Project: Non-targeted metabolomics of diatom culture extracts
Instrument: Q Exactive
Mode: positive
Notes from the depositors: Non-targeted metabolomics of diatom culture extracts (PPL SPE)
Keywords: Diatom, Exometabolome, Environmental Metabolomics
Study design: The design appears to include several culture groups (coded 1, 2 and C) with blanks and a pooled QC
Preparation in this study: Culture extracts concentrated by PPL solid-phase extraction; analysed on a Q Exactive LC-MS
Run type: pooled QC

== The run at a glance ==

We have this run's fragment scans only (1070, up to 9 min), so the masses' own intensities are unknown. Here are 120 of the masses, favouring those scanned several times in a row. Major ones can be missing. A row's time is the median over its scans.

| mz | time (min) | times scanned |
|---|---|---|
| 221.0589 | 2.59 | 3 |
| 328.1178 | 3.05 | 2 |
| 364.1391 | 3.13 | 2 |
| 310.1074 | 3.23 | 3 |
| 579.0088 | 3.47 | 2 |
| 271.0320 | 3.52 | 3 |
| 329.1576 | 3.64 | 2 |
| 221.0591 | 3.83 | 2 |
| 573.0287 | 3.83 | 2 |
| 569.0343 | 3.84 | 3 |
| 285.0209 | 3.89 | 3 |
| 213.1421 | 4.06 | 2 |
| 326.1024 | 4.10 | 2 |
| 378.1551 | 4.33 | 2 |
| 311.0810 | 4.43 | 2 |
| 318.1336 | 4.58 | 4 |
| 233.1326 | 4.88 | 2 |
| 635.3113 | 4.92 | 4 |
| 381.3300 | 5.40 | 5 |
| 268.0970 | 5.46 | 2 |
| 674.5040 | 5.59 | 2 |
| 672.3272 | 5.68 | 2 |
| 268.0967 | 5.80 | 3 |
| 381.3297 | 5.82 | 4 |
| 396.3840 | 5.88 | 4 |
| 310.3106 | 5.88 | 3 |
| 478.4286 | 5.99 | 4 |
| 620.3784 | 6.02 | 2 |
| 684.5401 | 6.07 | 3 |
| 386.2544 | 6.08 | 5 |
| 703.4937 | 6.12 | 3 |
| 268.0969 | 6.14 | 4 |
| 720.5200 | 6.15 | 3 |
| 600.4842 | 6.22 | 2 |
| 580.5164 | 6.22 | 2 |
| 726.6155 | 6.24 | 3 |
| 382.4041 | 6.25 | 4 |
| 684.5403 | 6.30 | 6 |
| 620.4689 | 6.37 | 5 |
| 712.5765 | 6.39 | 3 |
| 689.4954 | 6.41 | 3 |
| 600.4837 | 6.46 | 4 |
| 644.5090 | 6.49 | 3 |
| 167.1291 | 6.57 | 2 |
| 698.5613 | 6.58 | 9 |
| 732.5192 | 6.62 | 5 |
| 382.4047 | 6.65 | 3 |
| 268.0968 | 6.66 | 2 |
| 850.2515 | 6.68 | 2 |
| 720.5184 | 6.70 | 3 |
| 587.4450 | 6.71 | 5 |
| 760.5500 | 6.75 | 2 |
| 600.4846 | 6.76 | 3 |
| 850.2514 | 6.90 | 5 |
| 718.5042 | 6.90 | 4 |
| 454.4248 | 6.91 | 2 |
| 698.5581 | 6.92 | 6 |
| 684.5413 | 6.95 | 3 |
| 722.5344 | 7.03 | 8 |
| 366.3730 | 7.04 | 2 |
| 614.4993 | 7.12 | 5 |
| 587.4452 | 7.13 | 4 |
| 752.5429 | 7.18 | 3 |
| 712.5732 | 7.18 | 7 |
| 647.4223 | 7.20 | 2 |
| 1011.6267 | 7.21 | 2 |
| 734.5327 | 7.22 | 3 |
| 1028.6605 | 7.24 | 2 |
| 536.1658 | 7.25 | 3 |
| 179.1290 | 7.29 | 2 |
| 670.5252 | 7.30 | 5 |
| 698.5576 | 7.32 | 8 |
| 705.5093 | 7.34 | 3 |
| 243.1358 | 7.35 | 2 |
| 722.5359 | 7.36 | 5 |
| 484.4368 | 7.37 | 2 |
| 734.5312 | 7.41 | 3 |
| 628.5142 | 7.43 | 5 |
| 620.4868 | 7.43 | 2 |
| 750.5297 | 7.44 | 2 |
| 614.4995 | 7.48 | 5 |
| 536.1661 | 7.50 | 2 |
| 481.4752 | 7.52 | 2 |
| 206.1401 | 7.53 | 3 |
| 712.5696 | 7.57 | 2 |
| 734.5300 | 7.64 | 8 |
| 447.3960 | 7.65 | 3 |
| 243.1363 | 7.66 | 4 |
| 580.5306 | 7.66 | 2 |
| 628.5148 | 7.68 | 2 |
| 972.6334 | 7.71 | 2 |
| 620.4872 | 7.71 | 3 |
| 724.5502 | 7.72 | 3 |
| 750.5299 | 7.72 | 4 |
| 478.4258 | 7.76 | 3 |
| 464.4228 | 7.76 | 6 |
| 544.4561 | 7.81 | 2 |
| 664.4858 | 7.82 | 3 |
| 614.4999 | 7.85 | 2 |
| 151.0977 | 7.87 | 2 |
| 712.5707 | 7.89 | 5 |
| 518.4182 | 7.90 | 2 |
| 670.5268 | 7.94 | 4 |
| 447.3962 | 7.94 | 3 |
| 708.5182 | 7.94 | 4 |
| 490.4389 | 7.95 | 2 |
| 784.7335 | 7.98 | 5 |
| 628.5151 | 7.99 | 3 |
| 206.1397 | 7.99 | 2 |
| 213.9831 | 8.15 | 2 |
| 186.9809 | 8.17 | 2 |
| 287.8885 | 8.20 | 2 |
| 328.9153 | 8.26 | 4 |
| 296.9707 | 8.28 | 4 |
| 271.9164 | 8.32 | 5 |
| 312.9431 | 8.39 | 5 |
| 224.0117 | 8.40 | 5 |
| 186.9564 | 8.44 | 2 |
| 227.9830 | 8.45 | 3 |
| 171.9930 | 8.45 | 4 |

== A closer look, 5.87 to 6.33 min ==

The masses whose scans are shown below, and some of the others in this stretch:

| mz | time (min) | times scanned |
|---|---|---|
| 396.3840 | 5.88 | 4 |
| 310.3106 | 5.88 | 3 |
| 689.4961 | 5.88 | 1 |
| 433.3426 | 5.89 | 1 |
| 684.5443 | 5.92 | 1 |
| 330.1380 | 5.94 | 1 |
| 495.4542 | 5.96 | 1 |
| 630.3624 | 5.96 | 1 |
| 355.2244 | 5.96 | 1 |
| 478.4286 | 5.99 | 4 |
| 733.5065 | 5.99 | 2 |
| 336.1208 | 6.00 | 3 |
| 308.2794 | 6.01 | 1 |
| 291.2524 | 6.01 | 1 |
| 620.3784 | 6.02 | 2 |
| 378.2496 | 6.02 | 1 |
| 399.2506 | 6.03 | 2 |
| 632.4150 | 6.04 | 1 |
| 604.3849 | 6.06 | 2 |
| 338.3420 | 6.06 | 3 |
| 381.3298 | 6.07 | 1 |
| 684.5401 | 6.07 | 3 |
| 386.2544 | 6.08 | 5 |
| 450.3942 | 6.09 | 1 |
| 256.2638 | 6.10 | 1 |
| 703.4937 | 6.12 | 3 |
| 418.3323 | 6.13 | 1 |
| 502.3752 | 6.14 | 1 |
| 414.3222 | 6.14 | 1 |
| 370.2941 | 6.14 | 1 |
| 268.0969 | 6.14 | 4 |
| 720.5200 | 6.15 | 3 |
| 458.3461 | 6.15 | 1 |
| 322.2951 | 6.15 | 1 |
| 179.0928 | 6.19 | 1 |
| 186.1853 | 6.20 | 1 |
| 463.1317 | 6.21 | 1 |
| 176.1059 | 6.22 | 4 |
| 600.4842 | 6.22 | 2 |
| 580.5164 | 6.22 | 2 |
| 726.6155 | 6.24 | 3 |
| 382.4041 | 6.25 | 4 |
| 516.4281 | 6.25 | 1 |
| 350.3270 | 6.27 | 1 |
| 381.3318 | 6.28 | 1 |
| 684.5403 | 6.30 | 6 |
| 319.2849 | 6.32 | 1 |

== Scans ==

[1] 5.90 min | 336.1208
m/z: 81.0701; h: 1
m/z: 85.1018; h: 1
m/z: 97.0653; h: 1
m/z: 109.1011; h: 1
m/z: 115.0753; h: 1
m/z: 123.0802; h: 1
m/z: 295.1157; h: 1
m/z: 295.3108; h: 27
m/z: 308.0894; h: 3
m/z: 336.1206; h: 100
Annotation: Ion formula probably C18H19NNaO4+.

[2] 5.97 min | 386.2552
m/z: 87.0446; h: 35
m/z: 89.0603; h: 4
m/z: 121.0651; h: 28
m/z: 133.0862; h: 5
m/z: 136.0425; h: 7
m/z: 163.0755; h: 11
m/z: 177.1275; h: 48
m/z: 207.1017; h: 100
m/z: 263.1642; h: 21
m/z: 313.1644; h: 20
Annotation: Likely Cc1cc(CCC(=O)OCCOCCOCCO)cc(C(C)(C)C)c1O (C20H32O6, [M+NH4]+). Likely class: Benzene and substituted derivatives.
Peaks: 313.1644 = C16H25O6+ from *c1cc(CCC(=O)OCCOCCOCCO)cc(C)c1O | 207.1017 = C12H15O3+ | 177.1275 = C12H17O+ from *Cc1cc(C)c(O)c(C(C)(C)C)c1 | 163.0755 = C10H11O2+ | 133.0862 = C6H13O3+ from *CCOCCOCCO | 121.0651 = C8H9O+ | 87.0446 = C4H7O2+
Ranked candidates for C20H32O6 [M+NH4]+: Cc1cc(CCC(=O)OCCOCCOCCO)cc(C(C)(C)C)c1O: 0.72 | other: 0.28

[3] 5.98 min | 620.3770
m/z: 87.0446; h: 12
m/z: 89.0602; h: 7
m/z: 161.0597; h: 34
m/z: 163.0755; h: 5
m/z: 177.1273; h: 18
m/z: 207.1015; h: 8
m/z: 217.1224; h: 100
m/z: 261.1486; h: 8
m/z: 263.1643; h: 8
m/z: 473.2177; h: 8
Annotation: Ion C34H54NO9+, likely [M+NH4]+ of C34H50O9; structure open.
Peaks: 263.1643 = C16H23O3+ | 261.1486 = C16H21O3+ | 217.1224 = C14H17O2+ | 207.1015 = C12H15O3+ | 177.1273 = C12H17O+ | 163.0755 = C10H11O2+ | 161.0597 = C10H9O2+ | 87.0446 = C4H7O2+

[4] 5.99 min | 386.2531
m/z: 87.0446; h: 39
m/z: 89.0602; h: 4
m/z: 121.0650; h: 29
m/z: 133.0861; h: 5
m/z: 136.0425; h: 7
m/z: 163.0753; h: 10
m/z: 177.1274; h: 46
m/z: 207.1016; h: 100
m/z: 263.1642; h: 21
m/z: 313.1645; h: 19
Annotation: Likely Cc1cc(CCC(=O)OCCOCCOCCO)cc(C(C)(C)C)c1O (C20H32O6, [M+NH4]+). Likely class: Benzene and substituted derivatives.
Peaks: 313.1645 = C16H25O6+ from *c1cc(CCC(=O)OCCOCCOCCO)cc(C)c1O | 207.1016 = C12H15O3+ | 177.1274 = C12H17O+ from *Cc1cc(C)c(O)c(C(C)(C)C)c1 | 163.0753 = C10H11O2+ | 133.0861 = C6H13O3+ from *CCOCCOCCO | 121.0650 = C8H9O+ | 87.0446 = C4H7O2+
Ranked candidates for C20H32O6 [M+NH4]+: Cc1cc(CCC(=O)OCCOCCOCCO)cc(C(C)(C)C)c1O: 0.72 | other: 0.28

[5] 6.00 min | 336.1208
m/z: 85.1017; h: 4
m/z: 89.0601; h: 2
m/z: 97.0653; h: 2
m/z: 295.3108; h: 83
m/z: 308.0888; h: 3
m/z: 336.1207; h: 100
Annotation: Ion formula probably C18H19NNaO4+.

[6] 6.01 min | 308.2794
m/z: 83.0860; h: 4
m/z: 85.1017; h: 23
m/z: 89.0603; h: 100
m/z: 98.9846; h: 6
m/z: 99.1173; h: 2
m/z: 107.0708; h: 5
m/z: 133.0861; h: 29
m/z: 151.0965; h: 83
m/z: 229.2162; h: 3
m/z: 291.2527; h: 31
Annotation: Tentatively 2-[2-(2-decoxyethoxy)ethoxy]ethanol, CCCCCCCCCCOCCOCCOCCO or a related isomer (C16H34O4, [M+NH4]+). Likely class: Organooxygen compounds.
Peaks: 291.2527 = C16H35O4+ loss of NH3 | 151.0965 = C6H15O4+ loss of C10H23N | 107.0708 = C4H11O3+ | 85.1017 = C6H13+

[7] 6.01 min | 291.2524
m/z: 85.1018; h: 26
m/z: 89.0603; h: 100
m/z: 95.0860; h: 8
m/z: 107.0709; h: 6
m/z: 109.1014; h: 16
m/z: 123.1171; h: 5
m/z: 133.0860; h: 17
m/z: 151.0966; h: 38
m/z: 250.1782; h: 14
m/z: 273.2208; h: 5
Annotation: Elutes with scan 6, and together they fit one molecule, C16H34O4, as [M+NH4]+ there and [M+H]+ here. The ion is then C16H35O4+.
Peaks: 151.0966 = C6H15O4+ loss of C10H20 | 123.1171 = C9H15+ | 109.1014 = C8H13+ | 107.0709 = C4H11O3+ loss of C12H24O | 95.0860 = C7H11+ | 85.1018 = C6H13+

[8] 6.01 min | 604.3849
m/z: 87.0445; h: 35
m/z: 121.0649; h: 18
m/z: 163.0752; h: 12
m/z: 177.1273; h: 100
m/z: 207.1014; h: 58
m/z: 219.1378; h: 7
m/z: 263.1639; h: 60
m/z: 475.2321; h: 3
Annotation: Likely Cc1cc(CCC(=O)OCCOCCOCCOC(=O)CCc2cc(C)c(O)c(C(C)(C)C)c2)cc(C(C)(C)C)c1O (C34H50O8, [M+NH4]+). Likely class: Benzene and substituted derivatives.
Peaks: 263.1639 = C16H23O3+ from *CCOC(=O)CCc1cc(C)c(O)c(C(C)(C)C)c1 | 219.1378 = C14H19O2+ from *C(=O)CCc1cc(C)c(O)c(C(C)(C)C)c1 | 207.1014 = C12H15O3+ | 177.1273 = C12H17O+ from *Cc1cc(C)c(O)c(C(C)(C)C)c1 | 163.0752 = C10H11O2+ | 121.0649 = C8H9O+ | 87.0445 = C4H7O2+
Ranked candidates for C34H50O8 [M+NH4]+: Cc1cc(CCC(=O)OCCOCCOCCOC(=O)CCc2cc(C)c(O)c(C(C)(C)C)c2)cc(C(C)(C)C)c1O: 0.85 | other: 0.15

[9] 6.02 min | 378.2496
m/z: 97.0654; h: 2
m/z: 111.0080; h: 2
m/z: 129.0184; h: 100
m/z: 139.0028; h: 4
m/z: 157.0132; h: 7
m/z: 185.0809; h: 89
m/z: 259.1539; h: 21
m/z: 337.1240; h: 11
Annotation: Neutral formula C18H32O7 ([M+NH4]+); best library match Tributyl citrate, SMILES CCCCOC(=O)CC(O)(CC(=O)OCCCC)C(=O)OCCCC. Class: Organic acids and derivatives / Carboxylic acids and derivatives.
Peaks: 259.1539 = C13H23O5+ loss of C5H13NO2 | 185.0809 = C9H13O4+ | 157.0132 = C6H5O5+ | 129.0184 = C5H5O4+ | 111.0080 = C5H3O3+

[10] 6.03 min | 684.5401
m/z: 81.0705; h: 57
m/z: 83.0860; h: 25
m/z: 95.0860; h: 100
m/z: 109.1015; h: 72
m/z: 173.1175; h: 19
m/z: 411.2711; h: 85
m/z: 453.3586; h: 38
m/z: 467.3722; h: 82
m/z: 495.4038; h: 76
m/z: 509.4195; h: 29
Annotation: Ion formula probably C39H74NO8+.
Peaks: 509.4195 = C31H57O5+ loss of C8H17NO3 | 495.4038 = C30H55O5+ loss of C9H19NO3 | 467.3722 = C28H51O5+ | 453.3586 = C27H49O5+ | 173.1175 = C9H17O3+ | 109.1015 = C8H13+ | 95.0860 = C7H11+ | 83.0860 = C6H11+ | 81.0705 = C6H9+

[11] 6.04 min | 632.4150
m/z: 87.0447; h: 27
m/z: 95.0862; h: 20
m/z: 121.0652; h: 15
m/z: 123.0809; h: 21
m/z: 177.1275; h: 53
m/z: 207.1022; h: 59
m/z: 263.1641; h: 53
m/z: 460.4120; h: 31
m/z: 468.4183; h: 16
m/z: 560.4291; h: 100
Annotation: Ion formula probably C36H58NO8+.
Peaks: 263.1641 = C16H23O3+ | 207.1022 = C12H15O3+ | 177.1275 = C12H17O+ | 123.0809 = C8H11O+ | 121.0652 = C8H9O+ | 95.0862 = C7H11+ | 87.0447 = C4H7O2+

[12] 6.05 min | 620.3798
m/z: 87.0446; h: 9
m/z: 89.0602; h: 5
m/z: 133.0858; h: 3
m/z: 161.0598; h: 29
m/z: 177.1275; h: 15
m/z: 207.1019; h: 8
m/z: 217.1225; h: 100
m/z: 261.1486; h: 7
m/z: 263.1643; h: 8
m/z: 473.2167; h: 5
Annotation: Ion C34H54NO9+, likely [M+NH4]+ of C34H50O9; structure open.
Peaks: 263.1643 = C16H23O3+ | 261.1486 = C16H21O3+ | 217.1225 = C14H17O2+ | 207.1019 = C12H15O3+ | 177.1275 = C12H17O+ | 161.0598 = C10H9O2+ | 87.0446 = C4H7O2+

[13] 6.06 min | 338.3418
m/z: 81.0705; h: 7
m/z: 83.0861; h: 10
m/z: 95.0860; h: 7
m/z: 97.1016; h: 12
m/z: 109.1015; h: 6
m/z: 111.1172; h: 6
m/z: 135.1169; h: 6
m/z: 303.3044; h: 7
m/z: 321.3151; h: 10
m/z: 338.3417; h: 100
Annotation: Ion C22H44NO+, likely [M+H]+ of C22H43NO; structure open. Likely class: Fatty Acyls.
Peaks: 338.3417 = C22H44NO+ (precursor) | 321.3151 = C22H41O+ loss of NH3 | 303.3044 = C22H39+ loss of H2O + NH3 | 135.1169 = C10H15+ | 111.1172 = C8H15+ | 109.1015 = C8H13+ | 97.1016 = C7H13+ | 95.0860 = C7H11+ | 83.0861 = C6H11+ | 81.0705 = C6H9+

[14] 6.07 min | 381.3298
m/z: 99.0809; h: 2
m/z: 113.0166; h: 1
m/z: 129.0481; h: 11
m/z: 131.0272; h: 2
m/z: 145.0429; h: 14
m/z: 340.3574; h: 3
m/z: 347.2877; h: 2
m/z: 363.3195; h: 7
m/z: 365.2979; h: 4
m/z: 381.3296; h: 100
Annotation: Neutral losses: H2O to 363.3195. Small ions: 99.0809 C6H11O+.

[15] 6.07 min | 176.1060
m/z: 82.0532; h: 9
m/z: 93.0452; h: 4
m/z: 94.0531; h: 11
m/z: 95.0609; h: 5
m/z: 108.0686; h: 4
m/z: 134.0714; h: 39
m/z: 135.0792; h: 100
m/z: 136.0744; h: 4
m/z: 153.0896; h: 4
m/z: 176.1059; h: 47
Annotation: Ion formula probably C11H14NO+. The call may need more than this one scan.

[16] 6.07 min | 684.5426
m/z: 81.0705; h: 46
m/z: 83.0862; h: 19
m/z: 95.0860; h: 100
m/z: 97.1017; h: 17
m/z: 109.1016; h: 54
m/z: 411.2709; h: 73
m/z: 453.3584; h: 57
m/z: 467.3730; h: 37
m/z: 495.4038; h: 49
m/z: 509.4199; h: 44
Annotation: Ion formula probably C39H74NO8+.
Peaks: 509.4199 = C31H57O5+ loss of C8H17NO3 | 495.4038 = C30H55O5+ loss of C9H19NO3 | 467.3730 = C28H51O5+ | 453.3584 = C27H49O5+ | 109.1016 = C8H13+ | 97.1017 = C7H13+ | 95.0860 = C7H11+ | 83.0862 = C6H11+ | 81.0705 = C6H9+

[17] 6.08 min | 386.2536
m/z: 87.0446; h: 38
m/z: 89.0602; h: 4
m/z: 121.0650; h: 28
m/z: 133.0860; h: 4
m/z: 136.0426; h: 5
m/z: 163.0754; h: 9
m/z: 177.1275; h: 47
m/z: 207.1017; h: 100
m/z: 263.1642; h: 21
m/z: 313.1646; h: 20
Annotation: Likely Cc1cc(CCC(=O)OCCOCCOCCO)cc(C(C)(C)C)c1O (C20H32O6, [M+NH4]+). Likely class: Benzene and substituted derivatives.
Peaks: 313.1646 = C16H25O6+ from *c1cc(CCC(=O)OCCOCCOCCO)cc(C)c1O | 207.1017 = C12H15O3+ | 177.1275 = C12H17O+ from *Cc1cc(C)c(O)c(C(C)(C)C)c1 | 163.0754 = C10H11O2+ | 133.0860 = C6H13O3+ from *CCOCCOCCO | 121.0650 = C8H9O+ | 87.0446 = C4H7O2+
Ranked candidates for C20H32O6 [M+NH4]+: Cc1cc(CCC(=O)OCCOCCOCCO)cc(C(C)(C)C)c1O: 0.72 | other: 0.28

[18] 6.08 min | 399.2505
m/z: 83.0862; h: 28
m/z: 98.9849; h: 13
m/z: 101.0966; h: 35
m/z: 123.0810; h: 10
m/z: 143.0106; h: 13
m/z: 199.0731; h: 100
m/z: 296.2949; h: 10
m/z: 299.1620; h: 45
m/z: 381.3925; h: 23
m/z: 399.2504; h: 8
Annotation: C18H39O7P, [M+H]+: Tri(butoxyethyl)phosphate or an isomer (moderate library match). CCCCOCCOP(=O)(OCCOCCCC)OCCOCCCC. (Organic acids and derivatives > Organic phosphoric acids and derivatives).
Peaks: 399.2504 = C18H40O7P+ (precursor) | 299.1620 = C12H28O6P+ loss of C6H12O | 199.0731 = C6H16O5P+ | 143.0106 = C2H8O5P+ | 101.0966 = C6H13O+ | 98.9849 = H4O4P+ | 83.0862 = C6H11+

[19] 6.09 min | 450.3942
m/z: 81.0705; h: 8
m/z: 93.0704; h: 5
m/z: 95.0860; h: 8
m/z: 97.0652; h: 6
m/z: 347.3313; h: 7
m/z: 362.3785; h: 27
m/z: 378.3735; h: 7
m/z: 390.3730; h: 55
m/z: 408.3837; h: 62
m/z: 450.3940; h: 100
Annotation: Formula C28H51NO3 ([M+H]+), rings plus double bonds: 4. No structure assigned.
Peaks: 450.3940 = C28H52NO3+ (precursor) | 408.3837 = C26H50NO2+ loss of C2H2O | 390.3730 = C26H48NO+ loss of C2H4O2 | 378.3735 = C25H48NO+ loss of C3H4O2 | 362.3785 = C25H48N+ loss of C3H4O3 | 347.3313 = C24H43O+ loss of C4H9NO2 | 97.0652 = C6H9O+ | 95.0860 = C7H11+ | 93.0704 = C7H9+ | 81.0705 = C6H9+

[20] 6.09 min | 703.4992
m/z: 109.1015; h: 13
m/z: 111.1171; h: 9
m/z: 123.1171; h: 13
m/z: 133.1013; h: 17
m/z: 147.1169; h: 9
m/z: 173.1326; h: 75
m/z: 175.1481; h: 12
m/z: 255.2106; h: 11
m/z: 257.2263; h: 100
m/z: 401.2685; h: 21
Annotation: Small ions: 173.1326 C13H17+, 147.1169 C11H15+, 133.1013 C10H13+, 123.1171 C9H15+, 111.1171 C8H15+, 109.1015 C8H13+.

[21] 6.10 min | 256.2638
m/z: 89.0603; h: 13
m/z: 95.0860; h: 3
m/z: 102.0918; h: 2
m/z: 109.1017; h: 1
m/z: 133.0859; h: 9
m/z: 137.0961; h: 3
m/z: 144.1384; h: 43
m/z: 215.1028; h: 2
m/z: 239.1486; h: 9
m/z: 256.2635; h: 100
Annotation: Ion C16H34NO+, likely [M+H]+ of C16H33NO; structure open. Likely class: Fatty Acyls.
Peaks: 256.2635 = C16H34NO+ (precursor) | 144.1384 = C8H18NO+ loss of C8H16 | 102.0918 = C5H12NO+ loss of C11H22 | 95.0860 = C7H11+
Ranked candidates for C16H33NO [M+H]+: N-octyloctanamide, CCCCCCCCNC(=O)CCCCCCC: 0.17 | N-(6-methylheptyl)octanamide, CCCCCCCC(=O)NCCCCCC(C)C: 0.03 | other: 0.80

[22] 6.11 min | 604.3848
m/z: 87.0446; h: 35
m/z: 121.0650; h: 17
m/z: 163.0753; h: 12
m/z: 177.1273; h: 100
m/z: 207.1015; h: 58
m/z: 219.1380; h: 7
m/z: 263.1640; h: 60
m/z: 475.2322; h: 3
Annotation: Likely Cc1cc(CCC(=O)OCCOCCOCCOC(=O)CCc2cc(C)c(O)c(C(C)(C)C)c2)cc(C(C)(C)C)c1O (C34H50O8, [M+NH4]+). Likely class: Benzene and substituted derivatives.
Peaks: 263.1640 = C16H23O3+ from *CCOC(=O)CCc1cc(C)c(O)c(C(C)(C)C)c1 | 219.1380 = C14H19O2+ from *C(=O)CCc1cc(C)c(O)c(C(C)(C)C)c1 | 207.1015 = C12H15O3+ | 177.1273 = C12H17O+ from *Cc1cc(C)c(O)c(C(C)(C)C)c1 | 163.0753 = C10H11O2+ | 121.0650 = C8H9O+ | 87.0446 = C4H7O2+
Ranked candidates for C34H50O8 [M+NH4]+: Cc1cc(CCC(=O)OCCOCCOCCOC(=O)CCc2cc(C)c(O)c(C(C)(C)C)c2)cc(C(C)(C)C)c1O: 0.85 | other: 0.15

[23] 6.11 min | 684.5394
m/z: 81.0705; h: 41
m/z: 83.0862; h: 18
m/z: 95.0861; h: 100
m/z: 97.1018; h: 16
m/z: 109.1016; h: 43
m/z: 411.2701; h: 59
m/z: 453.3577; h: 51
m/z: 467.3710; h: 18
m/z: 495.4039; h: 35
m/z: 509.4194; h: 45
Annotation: Ion formula probably C39H74NO8+.
Peaks: 509.4194 = C31H57O5+ loss of C8H17NO3 | 495.4039 = C30H55O5+ loss of C9H19NO3 | 453.3577 = C27H49O5+ | 109.1016 = C8H13+ | 97.1018 = C7H13+ | 95.0861 = C7H11+ | 83.0862 = C6H11+ | 81.0705 = C6H9+

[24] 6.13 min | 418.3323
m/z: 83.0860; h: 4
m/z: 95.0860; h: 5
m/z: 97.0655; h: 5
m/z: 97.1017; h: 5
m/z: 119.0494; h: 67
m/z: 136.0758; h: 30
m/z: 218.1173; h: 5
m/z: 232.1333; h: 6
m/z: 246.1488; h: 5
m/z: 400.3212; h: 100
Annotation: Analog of 3-hydroxyoctadecanoyl phenethylamine (CCCCCCCCCCCCCCCC(O)CC(=O)NCCc1ccccc1); mass difference +13.9793, +O -H2. Formula C26H43NO3, [M+H]+. The link is tentative.
Peaks: 400.3212 = C26H42NO2+ loss of H2O | 246.1488 = C15H20NO2+ loss of C11H24O | 232.1333 = C14H18NO2+ loss of C12H26O | 218.1173 = C13H16NO2+ | 136.0758 = C8H10NO+ | 119.0494 = C8H7O+ | 97.1017 = C7H13+ | 97.0655 = C6H9O+ | 95.0860 = C7H11+ | 83.0860 = C6H11+

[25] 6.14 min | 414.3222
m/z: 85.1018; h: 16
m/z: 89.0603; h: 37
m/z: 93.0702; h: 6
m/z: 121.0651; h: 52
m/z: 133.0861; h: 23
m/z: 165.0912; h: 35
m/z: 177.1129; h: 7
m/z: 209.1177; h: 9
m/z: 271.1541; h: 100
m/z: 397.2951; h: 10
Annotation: Ion C23H44NO5+, likely [M+NH4]+ of C23H40O5; structure open.
Peaks: 397.2951 = C23H41O5+ loss of NH3 | 271.1541 = C14H23O5+ loss of C9H21N | 209.1177 = C12H17O3+ | 165.0912 = C10H13O2+ | 121.0651 = C8H9O+ | 93.0702 = C7H9+ | 85.1018 = C6H13+

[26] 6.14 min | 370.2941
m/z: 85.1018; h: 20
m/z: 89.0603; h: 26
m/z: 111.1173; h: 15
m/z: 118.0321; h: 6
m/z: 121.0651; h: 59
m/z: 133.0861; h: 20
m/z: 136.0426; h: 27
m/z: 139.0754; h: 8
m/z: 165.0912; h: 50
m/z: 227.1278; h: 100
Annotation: Ion C21H40NO4+, likely [M+NH4]+ of C21H36O4; structure open. Likely class: Phenol ethers.
Peaks: 227.1278 = C12H19O4+ loss of C9H21N | 165.0912 = C10H13O2+ | 139.0754 = C8H11O2+ | 121.0651 = C8H9O+ | 111.1173 = C8H15+ | 85.1018 = C6H13+
Ranked candidates for C21H36O4 [M+NH4]+: CCCCCCC(C)(C)c1ccc(OCCOCCOCCO)cc1: 0.29 | other: 0.71

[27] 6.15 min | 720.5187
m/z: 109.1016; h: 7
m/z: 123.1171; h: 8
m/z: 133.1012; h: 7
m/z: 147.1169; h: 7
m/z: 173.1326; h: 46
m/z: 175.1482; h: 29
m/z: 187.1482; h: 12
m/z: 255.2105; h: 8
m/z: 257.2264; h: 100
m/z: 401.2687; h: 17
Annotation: Ion C45H70NO6+, likely [M+NH4]+ of C45H66O6; structure open. Likely class: Prenol lipids.
Peaks: 401.2687 = C25H37O4+ | 257.2264 = C19H29+ | 255.2105 = C19H27+ | 187.1482 = C14H19+ | 175.1482 = C13H19+ | 173.1326 = C13H17+ | 147.1169 = C11H15+ | 133.1012 = C10H13+ | 123.1171 = C9H15+ | 109.1016 = C8H13+

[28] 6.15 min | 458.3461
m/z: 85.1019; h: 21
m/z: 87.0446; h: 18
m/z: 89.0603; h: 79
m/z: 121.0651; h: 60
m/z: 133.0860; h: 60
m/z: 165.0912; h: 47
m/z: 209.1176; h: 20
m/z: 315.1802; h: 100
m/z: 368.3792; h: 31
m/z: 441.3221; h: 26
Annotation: Ion C25H48NO6+, likely [M+NH4]+ of C25H44O6; structure open. Likely class: Benzene and substituted derivatives.
Peaks: 441.3221 = C25H45O6+ loss of NH3 | 315.1802 = C16H27O6+ loss of C9H21N | 209.1176 = C12H17O3+ | 165.0912 = C10H13O2+ | 121.0651 = C8H9O+ | 87.0446 = C4H7O2+ | 85.1019 = C6H13+
Ranked candidates for C25H44O6 [M+NH4]+: CCCCCCC(C)(C)c1ccc(OCCOCCOCCOCCOCCO)cc1: 0.28 | CCCCCCCCCc1ccc(OCCOCCOCCOCCOCCO)cc1: 0.14 | other: 0.58

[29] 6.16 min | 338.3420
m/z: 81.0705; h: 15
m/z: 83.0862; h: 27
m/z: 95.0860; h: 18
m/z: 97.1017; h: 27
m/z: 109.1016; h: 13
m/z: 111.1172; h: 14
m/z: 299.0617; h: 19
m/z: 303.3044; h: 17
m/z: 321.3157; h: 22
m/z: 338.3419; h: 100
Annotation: Ion C22H44NO+, likely [M+H]+ of C22H43NO; structure open. Likely class: Fatty Acyls.
Peaks: 338.3419 = C22H44NO+ (precursor) | 321.3157 = C22H41O+ loss of NH3 | 303.3044 = C22H39+ loss of H2O + NH3 | 111.1172 = C8H15+ | 109.1016 = C8H13+ | 97.1017 = C7H13+ | 95.0860 = C7H11+ | 83.0862 = C6H11+ | 81.0705 = C6H9+

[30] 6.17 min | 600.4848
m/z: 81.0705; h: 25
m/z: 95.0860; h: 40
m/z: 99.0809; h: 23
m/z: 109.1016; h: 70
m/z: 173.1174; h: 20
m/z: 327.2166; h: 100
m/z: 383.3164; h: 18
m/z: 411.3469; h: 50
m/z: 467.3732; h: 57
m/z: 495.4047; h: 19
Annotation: Ion formula probably C34H66NO7+.
Peaks: 495.4047 = C30H55O5+ loss of C4H11NO2 | 467.3732 = C28H51O5+ loss of C6H15NO2 | 411.3469 = C25H47O4+ loss of C9H19NO3 | 383.3164 = C23H43O4+ | 327.2166 = C18H31O5+ | 173.1174 = C9H17O3+ | 109.1016 = C8H13+ | 99.0809 = C6H11O+ | 95.0860 = C7H11+ | 81.0705 = C6H9+

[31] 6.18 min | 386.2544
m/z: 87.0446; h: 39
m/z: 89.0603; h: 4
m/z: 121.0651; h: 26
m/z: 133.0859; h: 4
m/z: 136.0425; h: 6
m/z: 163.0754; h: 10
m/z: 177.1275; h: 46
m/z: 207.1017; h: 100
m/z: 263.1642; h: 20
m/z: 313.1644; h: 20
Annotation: Likely Cc1cc(CCC(=O)OCCOCCOCCO)cc(C(C)(C)C)c1O (C20H32O6, [M+NH4]+). Likely class: Benzene and substituted derivatives.
Peaks: 313.1644 = C16H25O6+ from *c1cc(CCC(=O)OCCOCCOCCO)cc(C)c1O | 207.1017 = C12H15O3+ | 177.1275 = C12H17O+ from *Cc1cc(C)c(O)c(C(C)(C)C)c1 | 163.0754 = C10H11O2+ | 133.0859 = C6H13O3+ from *CCOCCOCCO | 121.0651 = C8H9O+ | 87.0446 = C4H7O2+
Ranked candidates for C20H32O6 [M+NH4]+: Cc1cc(CCC(=O)OCCOCCOCCO)cc(C(C)(C)C)c1O: 0.72 | other: 0.28

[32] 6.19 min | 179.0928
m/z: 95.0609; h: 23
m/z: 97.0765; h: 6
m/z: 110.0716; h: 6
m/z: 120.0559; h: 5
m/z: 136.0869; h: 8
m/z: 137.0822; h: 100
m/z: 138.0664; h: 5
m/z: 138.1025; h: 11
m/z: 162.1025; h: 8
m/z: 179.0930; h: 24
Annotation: Ion C8H11N4O+, likely [M+H]+ of C8H10N4O; structure open.
Peaks: 179.0930 = C8H11N4O+ (precursor) | 138.0664 = C6H8N3O+ loss of C2H3N | 137.0822 = C6H9N4+ loss of C2H2O | 136.0869 = C7H10N3+ loss of HNCO | 120.0559 = C6H6N3+ loss of C2H5NO | 110.0716 = C5H8N3+ loss of C3H3NO | 97.0765 = C5H9N2+ loss of C3H2N2O | 95.0609 = C5H7N2+ loss of C3H4N2O

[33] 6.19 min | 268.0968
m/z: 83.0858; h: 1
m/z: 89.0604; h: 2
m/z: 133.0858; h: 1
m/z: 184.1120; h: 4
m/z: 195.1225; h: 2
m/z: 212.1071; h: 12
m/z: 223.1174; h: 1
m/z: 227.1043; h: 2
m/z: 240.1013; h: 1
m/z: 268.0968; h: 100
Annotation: Composition C16H14NO3+; not identified further. Likely class: Coumarins and derivatives.
Peaks: 268.0968 = C16H14NO3+ (precursor) | 212.1071 = C14H14NO+ loss of C2O2 | 184.1120 = C13H14N+ loss of C3O3

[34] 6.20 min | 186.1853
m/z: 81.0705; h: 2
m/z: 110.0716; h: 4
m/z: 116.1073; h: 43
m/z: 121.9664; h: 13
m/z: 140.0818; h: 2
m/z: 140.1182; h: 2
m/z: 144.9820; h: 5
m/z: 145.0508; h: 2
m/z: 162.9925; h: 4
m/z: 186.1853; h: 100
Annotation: Ion formula probably C11H24NO+. The call may need more than this one scan.
Peaks: 186.1853 = C11H24NO+ (precursor) | 116.1073 = C6H14NO+ loss of C5H10 | 81.0705 = C6H9+
Ranked candidates for C11H23NO [M+H]+: 4-methyl-N-(2-methylbutyl)pentanamide, CCC(C)CNC(=O)CCC(C)C: 0.13 | CCC(C)CNC(=O)C(C)C(C)C (in silico): 0.05 | other: 0.82

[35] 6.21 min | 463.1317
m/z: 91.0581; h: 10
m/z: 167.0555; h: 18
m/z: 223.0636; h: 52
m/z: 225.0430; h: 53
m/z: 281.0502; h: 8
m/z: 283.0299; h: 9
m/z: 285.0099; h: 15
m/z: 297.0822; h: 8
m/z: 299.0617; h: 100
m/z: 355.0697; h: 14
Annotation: Likely siloxane background ion.

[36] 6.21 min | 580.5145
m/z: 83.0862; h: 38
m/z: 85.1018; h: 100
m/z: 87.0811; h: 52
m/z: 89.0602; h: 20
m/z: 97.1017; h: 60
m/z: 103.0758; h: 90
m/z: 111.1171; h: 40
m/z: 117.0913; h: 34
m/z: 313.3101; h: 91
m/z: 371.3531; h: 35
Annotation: Small ions: 117.0913 C6H13O2+, 111.1171 C8H15+, 103.0758 C5H11O2+, 97.1017 C7H13+, 89.0602 C4H9O2+, 87.0811 C5H11O+, 85.1018 C6H13+, 83.0862 C6H11+.

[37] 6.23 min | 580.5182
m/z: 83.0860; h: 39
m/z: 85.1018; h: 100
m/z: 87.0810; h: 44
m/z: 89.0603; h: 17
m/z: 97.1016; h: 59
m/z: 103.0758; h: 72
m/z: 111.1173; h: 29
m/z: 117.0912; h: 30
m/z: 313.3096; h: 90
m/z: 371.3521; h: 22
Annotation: Small ions: 111.1173 C8H15+, 103.0758 C5H11O2+, 97.1016 C7H13+, 89.0603 C4H9O2+, 87.0810 C5H11O+, 85.1018 C6H13+, 83.0860 C6H11+.

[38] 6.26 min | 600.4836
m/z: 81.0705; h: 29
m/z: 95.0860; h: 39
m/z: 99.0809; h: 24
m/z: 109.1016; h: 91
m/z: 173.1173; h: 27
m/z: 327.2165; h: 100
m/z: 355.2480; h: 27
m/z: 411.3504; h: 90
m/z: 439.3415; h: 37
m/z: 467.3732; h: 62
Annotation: Ion formula probably C34H66NO7+.
Peaks: 467.3732 = C28H51O5+ loss of C6H15NO2 | 439.3415 = C26H47O5+ loss of C8H19NO2 | 355.2480 = C20H35O5+ | 327.2165 = C18H31O5+ | 173.1173 = C9H17O3+ | 109.1016 = C8H13+ | 99.0809 = C6H11O+ | 95.0860 = C7H11+ | 81.0705 = C6H9+

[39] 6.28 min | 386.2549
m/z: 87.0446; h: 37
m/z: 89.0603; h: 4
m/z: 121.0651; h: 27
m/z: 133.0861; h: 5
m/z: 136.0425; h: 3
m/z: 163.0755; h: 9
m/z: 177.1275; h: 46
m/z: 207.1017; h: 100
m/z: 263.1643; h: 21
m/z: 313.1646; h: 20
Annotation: Likely Cc1cc(CCC(=O)OCCOCCOCCO)cc(C(C)(C)C)c1O (C20H32O6, [M+NH4]+). Likely class: Benzene and substituted derivatives.
Peaks: 313.1646 = C16H25O6+ from *c1cc(CCC(=O)OCCOCCOCCO)cc(C)c1O | 207.1017 = C12H15O3+ | 177.1275 = C12H17O+ from *Cc1cc(C)c(O)c(C(C)(C)C)c1 | 163.0755 = C10H11O2+ | 133.0861 = C6H13O3+ from *CCOCCOCCO | 121.0651 = C8H9O+ | 87.0446 = C4H7O2+
Ranked candidates for C20H32O6 [M+NH4]+: Cc1cc(CCC(=O)OCCOCCOCCO)cc(C(C)(C)C)c1O: 0.72 | other: 0.28

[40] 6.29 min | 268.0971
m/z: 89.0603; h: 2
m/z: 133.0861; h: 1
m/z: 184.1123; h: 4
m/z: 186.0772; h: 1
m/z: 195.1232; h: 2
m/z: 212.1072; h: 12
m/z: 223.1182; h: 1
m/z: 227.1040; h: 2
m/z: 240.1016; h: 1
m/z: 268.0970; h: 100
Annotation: Composition C16H14NO3+; not identified further. Likely class: Coumarins and derivatives.
Peaks: 268.0970 = C16H14NO3+ (precursor) | 240.1016 = C15H14NO2+ loss of CO | 212.1072 = C14H14NO+ loss of C2O2 | 184.1123 = C13H14N+ loss of C3O3

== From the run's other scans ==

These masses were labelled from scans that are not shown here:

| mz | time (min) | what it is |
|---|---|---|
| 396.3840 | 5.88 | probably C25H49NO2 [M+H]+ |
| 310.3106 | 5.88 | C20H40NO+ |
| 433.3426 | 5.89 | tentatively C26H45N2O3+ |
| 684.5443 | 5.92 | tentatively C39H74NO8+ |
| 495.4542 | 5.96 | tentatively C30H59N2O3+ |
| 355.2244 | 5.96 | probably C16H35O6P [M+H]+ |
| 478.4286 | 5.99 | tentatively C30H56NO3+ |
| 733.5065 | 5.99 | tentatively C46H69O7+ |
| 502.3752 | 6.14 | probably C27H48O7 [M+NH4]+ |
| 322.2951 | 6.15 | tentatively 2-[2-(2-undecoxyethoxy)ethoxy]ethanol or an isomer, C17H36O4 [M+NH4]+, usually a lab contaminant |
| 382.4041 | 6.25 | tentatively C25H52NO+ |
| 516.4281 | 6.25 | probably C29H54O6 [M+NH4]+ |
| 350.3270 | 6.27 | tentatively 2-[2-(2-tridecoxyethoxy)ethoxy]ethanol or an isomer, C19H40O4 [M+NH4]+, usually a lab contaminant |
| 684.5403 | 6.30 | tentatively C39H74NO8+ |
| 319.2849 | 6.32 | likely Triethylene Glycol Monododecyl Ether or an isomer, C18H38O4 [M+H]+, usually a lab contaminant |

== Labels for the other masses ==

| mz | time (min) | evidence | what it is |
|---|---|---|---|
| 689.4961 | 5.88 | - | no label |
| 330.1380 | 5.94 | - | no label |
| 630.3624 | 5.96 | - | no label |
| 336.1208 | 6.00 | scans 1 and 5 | tentatively C18H19NNaO4+ |
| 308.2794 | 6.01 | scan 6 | tentatively 2-[2-(2-decoxyethoxy)ethoxy]ethanol or an isomer, C16H34O4 [M+NH4]+, usually a lab contaminant |
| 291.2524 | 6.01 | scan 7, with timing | probably [M+H]+ of the molecule that gives 308.2794 (tentatively 2-[2-(2-decoxyethoxy)ethoxy]ethanol or an isomer), usually a lab contaminant |
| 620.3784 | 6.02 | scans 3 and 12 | probably C34H50O9 [M+NH4]+ |
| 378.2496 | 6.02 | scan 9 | putatively Tributyl citrate, C18H32O7 [M+NH4]+, usually a lab contaminant |
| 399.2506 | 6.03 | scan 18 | tentatively Tri(butoxyethyl)phosphate or an isomer, C18H39O7P [M+H]+, usually a lab contaminant |
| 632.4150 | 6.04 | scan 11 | tentatively C36H58NO8+ |
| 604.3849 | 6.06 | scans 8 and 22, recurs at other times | likely Cc1cc(CCC(=O)OCCOCCOCCOC(=O)CCc2cc(C)c(O)c(C(C)(C)C)c2)cc(C(C)(C)C)c1O, C34H50O8 [M+NH4]+, usually a lab contaminant (perhaps background, or a peak's tail) |
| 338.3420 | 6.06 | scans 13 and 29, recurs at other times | probably C22H43NO [M+H]+ (perhaps background, or a peak's tail) |
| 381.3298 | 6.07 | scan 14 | no label |
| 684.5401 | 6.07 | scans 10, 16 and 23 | tentatively C39H74NO8+ |
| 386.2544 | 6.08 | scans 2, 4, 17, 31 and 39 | likely Cc1cc(CCC(=O)OCCOCCOCCO)cc(C(C)(C)C)c1O, C20H32O6 [M+NH4]+, usually a lab contaminant |
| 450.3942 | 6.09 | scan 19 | probably C28H51NO3 [M+H]+ |
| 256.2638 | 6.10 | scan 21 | probably C16H33NO [M+H]+ |
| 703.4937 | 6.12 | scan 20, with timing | probably [M+H]+ of the molecule that gives 720.5200 (C45H66O6) |
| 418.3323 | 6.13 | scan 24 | probably C26H43NO3 [M+H]+ |
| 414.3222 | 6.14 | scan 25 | probably C23H40O5 [M+NH4]+ |
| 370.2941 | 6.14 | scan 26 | probably C21H36O4 [M+NH4]+ |
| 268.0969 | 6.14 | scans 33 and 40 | C16H14NO3+ |
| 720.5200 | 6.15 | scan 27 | probably C45H66O6 [M+NH4]+ |
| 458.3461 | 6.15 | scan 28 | probably C25H44O6 [M+NH4]+ |
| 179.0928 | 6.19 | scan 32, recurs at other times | probably C8H10N4O [M+H]+ (perhaps background, or a peak's tail) |
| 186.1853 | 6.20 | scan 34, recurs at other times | tentatively C11H24NO+ (perhaps background, or a peak's tail) |
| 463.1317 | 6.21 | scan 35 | probably a siloxane background ion |
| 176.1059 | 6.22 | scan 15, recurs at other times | tentatively C11H14NO+ (perhaps background, or a peak's tail) |
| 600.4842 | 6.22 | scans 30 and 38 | tentatively C34H66NO7+ |
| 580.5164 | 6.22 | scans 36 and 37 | no label |
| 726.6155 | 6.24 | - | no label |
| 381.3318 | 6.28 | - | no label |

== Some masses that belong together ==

- At 6.01 min, 2 masses probably come from one molecule, tentatively 2-[2-(2-decoxyethoxy)ethoxy]ethanol or an isomer (C16H34O4), usually a lab contaminant: 308.2794 [M+NH4]+ and 291.2524 [M+H]+.
- At 6.15 min, 2 masses probably come from one molecule, C45H66O6: 720.5200 [M+NH4]+ and 703.4937 [M+H]+.